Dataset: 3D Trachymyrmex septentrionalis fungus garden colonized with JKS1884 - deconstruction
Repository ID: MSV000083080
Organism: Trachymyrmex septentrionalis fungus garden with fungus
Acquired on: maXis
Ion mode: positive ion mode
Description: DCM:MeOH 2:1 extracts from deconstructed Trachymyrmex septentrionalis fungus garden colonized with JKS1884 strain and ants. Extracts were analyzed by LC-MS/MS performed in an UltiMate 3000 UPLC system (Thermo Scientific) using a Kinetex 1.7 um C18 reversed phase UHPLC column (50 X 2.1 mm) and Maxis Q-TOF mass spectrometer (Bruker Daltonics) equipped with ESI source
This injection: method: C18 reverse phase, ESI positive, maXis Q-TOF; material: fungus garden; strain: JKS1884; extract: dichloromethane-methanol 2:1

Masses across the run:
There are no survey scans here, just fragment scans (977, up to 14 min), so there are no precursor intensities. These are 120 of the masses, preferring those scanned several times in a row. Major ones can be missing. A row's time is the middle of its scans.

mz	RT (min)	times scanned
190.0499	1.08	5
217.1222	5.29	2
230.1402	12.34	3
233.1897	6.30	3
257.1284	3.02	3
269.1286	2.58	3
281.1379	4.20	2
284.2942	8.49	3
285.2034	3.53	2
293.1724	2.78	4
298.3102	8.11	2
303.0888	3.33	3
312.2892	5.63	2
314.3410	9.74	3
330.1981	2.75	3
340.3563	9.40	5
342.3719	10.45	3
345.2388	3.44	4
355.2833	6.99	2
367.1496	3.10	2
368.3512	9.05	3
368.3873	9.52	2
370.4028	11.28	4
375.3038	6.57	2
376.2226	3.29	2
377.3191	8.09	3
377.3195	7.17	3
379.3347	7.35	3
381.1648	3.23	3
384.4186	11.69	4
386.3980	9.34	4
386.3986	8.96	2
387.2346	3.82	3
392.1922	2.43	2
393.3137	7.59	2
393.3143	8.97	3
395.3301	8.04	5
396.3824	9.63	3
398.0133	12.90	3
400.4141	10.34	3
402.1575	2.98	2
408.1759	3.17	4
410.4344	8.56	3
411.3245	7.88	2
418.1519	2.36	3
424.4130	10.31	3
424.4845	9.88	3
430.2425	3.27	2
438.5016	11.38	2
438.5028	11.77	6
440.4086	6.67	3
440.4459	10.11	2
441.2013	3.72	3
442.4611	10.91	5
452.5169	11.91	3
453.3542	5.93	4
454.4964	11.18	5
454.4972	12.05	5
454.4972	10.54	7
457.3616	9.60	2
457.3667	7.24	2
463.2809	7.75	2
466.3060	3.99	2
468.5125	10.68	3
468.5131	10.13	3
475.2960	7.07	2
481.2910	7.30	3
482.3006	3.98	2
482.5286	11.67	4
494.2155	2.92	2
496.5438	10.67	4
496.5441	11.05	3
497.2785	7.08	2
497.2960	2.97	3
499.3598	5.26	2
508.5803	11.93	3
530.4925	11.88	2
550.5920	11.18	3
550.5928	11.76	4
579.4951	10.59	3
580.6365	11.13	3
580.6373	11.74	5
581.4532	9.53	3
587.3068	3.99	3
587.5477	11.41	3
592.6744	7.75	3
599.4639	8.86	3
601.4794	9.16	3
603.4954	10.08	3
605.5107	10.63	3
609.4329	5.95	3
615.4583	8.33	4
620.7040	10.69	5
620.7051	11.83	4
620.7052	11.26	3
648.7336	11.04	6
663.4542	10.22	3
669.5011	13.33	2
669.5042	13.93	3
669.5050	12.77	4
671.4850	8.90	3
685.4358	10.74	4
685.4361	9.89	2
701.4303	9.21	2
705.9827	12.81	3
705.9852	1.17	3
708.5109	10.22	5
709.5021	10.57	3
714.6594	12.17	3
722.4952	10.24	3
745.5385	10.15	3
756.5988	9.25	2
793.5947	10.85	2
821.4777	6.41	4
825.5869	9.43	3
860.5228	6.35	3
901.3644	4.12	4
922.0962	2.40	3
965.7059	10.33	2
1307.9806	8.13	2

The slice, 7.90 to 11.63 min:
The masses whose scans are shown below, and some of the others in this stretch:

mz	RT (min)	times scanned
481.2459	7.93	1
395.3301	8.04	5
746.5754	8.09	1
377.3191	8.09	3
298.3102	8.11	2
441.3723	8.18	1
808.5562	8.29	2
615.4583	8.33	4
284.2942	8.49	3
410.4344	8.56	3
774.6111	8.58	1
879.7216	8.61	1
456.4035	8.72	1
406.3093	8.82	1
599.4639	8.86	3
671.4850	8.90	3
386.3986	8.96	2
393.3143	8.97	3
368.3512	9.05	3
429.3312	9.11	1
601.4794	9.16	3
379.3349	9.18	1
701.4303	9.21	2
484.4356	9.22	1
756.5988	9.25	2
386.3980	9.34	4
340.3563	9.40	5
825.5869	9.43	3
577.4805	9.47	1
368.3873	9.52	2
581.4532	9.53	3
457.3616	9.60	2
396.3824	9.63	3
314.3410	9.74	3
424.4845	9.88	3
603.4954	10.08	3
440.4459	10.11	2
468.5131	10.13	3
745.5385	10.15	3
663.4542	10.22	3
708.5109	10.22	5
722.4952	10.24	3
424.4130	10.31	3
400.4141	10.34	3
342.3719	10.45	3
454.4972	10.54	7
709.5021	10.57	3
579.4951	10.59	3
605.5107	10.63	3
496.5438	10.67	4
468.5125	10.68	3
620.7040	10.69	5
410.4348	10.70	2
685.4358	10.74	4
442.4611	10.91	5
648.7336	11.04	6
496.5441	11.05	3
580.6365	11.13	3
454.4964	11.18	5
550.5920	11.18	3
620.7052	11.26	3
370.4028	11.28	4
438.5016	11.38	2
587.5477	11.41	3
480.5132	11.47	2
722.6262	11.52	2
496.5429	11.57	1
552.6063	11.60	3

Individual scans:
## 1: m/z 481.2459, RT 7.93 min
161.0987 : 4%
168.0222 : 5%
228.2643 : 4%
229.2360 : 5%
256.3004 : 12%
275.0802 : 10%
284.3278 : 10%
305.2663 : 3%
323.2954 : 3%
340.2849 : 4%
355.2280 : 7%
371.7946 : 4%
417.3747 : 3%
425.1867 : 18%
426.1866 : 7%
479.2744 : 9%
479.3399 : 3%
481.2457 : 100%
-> Precursor loses C4H8 to 425.1867.

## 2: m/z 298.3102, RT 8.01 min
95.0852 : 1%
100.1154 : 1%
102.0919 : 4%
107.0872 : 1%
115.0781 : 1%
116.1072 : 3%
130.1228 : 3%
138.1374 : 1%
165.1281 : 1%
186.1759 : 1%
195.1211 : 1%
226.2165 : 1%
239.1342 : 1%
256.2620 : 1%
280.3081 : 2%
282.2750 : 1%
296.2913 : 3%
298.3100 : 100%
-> Fragment formulas: 226.2165 C14H28NO+, 130.1228 C7H16NO+, 116.1072 C6H14NO+, 102.0919 C5H12NO+, 95.0852 C7H11+. Composition C19H40NO+; not identified further.

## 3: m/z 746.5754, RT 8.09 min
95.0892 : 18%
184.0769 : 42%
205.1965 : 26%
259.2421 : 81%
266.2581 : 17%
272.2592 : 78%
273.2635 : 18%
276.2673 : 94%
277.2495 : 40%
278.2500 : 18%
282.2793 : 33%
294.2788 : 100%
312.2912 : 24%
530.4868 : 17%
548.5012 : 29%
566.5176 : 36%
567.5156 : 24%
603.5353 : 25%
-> Unknown.

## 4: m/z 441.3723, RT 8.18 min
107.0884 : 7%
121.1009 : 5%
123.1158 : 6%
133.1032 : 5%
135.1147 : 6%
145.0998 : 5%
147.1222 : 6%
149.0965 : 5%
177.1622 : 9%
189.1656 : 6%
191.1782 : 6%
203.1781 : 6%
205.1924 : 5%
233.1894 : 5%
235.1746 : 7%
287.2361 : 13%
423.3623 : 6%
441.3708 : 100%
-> Composition C30H49O2+; not identified further.

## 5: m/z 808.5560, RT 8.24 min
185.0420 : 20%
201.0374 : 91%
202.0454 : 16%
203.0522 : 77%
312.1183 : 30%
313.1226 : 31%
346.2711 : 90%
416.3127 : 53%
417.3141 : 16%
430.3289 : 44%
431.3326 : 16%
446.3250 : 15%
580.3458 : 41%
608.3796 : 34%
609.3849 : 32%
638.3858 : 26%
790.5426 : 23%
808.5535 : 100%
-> A weak lead: HexCer 37:3;O5, C43H79NO11, [M+Na]+.

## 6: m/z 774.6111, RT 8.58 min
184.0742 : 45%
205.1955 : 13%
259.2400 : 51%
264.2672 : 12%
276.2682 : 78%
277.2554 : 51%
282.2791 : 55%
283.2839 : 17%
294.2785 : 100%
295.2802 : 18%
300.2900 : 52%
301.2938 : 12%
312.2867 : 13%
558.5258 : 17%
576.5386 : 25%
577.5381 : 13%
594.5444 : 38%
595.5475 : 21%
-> Not annotated.

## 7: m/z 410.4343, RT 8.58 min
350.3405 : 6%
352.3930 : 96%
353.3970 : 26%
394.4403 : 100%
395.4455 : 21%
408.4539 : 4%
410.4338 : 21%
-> Best ion formula, uncertain: C27H56NO+.

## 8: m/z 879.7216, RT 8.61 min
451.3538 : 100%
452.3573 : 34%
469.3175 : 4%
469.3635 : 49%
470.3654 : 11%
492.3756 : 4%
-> Best ion formula, uncertain: C58H96NaO4+. Likely class: Steroids and steroid derivatives.

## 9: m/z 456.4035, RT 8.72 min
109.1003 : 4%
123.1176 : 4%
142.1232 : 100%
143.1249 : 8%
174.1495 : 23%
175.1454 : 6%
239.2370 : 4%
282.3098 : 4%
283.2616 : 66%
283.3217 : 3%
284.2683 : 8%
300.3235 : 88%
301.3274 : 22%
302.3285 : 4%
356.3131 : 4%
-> Best ion formula, uncertain: C27H54NO4+. This scan alone may not settle the call.

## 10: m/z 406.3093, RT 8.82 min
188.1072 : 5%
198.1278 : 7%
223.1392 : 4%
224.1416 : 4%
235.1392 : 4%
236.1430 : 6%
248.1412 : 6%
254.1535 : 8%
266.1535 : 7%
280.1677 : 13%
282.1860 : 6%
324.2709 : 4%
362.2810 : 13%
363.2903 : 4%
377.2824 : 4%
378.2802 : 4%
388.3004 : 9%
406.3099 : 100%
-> Precursor loses H2O to 388.3004, C2H4 to 378.2802.

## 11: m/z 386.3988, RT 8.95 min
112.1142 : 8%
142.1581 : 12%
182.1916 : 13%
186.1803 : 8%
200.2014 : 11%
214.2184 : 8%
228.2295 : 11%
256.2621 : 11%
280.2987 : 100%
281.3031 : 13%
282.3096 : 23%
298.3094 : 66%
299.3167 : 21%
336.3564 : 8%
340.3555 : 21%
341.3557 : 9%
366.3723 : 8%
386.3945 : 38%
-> Best ion formula, uncertain: C24H52NO2+.

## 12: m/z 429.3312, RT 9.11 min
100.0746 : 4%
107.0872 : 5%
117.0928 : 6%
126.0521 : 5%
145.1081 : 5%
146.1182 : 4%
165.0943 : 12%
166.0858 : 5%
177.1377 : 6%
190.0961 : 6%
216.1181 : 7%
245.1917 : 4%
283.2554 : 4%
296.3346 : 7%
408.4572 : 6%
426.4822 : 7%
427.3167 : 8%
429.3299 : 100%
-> Low-mass fragments fit 146.1182 C7H16NO2+, 145.1081 C5H13N4O+.

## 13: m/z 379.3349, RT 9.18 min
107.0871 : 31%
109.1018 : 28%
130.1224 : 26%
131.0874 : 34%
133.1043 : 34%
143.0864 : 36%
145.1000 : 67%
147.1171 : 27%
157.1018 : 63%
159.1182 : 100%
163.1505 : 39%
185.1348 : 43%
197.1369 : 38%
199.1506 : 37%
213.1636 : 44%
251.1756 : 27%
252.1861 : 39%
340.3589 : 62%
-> Composition C28H43+; not identified further. This scan alone may not settle the call. Some main peaks are unassigned, so the spectrum may be mixed.

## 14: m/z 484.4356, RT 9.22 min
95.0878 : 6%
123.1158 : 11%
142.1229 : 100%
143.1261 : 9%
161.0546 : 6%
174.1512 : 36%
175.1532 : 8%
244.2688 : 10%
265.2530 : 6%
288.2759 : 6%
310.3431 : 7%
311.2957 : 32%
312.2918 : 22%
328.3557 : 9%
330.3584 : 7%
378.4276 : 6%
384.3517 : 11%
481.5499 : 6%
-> Composition C29H58NO4+; not identified further. Likely class: Fatty Acyls. This scan alone may not settle the call.

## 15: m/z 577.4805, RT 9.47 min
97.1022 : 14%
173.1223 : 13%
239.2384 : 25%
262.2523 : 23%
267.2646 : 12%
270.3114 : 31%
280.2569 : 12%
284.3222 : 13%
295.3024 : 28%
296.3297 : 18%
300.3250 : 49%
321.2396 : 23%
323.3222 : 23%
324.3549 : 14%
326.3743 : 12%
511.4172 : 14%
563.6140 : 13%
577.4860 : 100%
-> Best ion formula, uncertain: C36H65O5+. This scan alone may not settle the call.

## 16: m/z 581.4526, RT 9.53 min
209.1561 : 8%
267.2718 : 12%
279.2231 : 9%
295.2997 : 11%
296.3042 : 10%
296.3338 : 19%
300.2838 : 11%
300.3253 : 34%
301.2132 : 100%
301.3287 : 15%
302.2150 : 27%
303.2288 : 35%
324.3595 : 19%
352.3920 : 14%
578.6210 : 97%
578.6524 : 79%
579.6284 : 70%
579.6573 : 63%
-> Best ion formula, uncertain: C36H62NaO4+. Some main peaks are unassigned, so the spectrum may be mixed.

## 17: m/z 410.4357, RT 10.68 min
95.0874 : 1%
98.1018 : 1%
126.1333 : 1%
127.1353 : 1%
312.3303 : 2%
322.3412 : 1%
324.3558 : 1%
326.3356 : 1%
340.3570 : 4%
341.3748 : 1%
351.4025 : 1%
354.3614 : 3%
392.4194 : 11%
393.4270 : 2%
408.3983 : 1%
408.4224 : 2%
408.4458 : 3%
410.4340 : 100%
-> Composition C27H56NO+; not identified further. This scan alone may not settle the call.

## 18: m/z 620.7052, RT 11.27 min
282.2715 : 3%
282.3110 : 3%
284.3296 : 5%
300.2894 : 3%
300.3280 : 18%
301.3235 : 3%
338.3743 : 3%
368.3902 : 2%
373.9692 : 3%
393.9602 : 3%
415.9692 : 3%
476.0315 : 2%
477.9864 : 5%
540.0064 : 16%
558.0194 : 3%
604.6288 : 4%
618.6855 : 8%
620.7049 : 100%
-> Likely inorganic or metal-containing ion. This scan alone may not settle the call.

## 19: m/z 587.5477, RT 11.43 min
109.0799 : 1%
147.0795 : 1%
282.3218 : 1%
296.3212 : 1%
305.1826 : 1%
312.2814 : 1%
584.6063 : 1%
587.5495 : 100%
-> Composition C36H72N2NaO2+; not identified further. This ion alone may not settle the call.

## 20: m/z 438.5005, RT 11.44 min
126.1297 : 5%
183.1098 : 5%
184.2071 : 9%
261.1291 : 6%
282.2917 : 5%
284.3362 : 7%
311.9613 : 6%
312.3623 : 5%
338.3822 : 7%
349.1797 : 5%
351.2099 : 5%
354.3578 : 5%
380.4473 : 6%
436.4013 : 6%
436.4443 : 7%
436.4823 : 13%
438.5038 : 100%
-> Best ion formula, uncertain: C30H64N+. This scan alone may not settle the call.

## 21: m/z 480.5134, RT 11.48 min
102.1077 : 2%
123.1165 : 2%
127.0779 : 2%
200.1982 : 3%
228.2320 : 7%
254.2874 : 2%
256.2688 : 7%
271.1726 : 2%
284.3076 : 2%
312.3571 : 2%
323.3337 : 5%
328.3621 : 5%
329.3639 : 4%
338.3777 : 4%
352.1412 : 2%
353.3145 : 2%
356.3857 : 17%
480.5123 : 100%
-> Best ion formula, uncertain: C32H66NO+. This scan alone may not settle the call.

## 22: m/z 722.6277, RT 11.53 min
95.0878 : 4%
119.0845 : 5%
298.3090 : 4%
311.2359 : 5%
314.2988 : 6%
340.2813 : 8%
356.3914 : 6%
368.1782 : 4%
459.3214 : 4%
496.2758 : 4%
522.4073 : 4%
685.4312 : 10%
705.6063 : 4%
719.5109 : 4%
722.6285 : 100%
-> Best ion formula, uncertain: C42H85NNaO6+. This ion alone may not settle the call.

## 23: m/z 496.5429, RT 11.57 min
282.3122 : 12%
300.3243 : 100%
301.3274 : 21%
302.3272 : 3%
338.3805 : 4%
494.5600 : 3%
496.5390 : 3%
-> Best ion formula, uncertain: C33H70NO+. This scan alone may not settle the call.

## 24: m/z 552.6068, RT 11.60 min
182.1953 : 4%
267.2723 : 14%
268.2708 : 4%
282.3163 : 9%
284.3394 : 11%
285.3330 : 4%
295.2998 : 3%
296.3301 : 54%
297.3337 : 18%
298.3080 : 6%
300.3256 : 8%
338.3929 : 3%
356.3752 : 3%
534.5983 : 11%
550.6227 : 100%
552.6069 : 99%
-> Best ion formula, uncertain: C37H78NO+.

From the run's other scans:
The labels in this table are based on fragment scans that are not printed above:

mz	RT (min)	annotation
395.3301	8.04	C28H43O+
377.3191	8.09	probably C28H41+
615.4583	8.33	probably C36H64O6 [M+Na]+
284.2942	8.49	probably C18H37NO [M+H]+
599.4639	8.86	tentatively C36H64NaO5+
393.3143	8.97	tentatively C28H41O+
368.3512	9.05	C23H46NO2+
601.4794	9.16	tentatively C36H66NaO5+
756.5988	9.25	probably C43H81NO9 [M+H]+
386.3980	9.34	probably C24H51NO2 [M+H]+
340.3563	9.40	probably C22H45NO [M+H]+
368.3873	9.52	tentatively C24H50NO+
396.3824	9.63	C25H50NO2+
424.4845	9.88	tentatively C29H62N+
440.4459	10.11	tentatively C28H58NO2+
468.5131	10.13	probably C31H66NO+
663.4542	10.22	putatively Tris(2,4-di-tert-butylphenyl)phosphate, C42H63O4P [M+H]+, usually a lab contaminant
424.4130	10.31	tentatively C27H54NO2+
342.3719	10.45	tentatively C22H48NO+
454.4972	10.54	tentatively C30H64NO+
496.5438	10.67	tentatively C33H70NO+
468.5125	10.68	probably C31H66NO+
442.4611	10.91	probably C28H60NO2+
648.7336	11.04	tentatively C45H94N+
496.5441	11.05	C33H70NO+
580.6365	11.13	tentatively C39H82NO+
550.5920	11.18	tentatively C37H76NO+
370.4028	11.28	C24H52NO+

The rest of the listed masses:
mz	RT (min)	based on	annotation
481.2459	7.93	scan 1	unassigned
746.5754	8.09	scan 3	unassigned
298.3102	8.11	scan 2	probably C19H40NO+
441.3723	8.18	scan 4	probably C30H49O2+
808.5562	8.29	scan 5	tentatively HexCer 37:3;O5, C43H79NO11 [M+Na]+
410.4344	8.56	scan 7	tentatively C27H56NO+
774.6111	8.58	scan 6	unassigned
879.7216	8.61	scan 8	tentatively C58H96NaO4+
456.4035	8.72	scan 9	tentatively C27H54NO4+
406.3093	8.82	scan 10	unassigned
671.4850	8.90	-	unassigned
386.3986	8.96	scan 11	tentatively C24H52NO2+
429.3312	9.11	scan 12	unassigned
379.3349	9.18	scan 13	probably C28H43+ (the spectrum may be mixed)
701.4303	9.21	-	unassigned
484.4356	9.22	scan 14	probably C29H58NO4+
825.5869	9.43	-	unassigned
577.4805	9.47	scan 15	tentatively C36H65O5+
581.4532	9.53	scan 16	tentatively C36H62NaO4+ (the spectrum may be mixed)
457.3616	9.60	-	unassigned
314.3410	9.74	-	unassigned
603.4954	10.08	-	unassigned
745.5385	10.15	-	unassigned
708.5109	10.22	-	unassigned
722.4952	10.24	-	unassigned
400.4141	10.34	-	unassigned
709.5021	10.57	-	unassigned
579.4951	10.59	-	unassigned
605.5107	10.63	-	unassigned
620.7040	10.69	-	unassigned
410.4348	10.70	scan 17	probably C27H56NO+
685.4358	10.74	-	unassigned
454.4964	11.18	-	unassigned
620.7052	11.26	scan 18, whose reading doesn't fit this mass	unassigned
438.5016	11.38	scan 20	tentatively C30H64N+
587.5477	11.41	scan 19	probably C36H72N2NaO2+
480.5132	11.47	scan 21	tentatively C32H66NO+
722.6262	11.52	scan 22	tentatively C42H85NNaO6+
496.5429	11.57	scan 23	tentatively C33H70NO+
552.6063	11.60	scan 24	tentatively C37H78NO+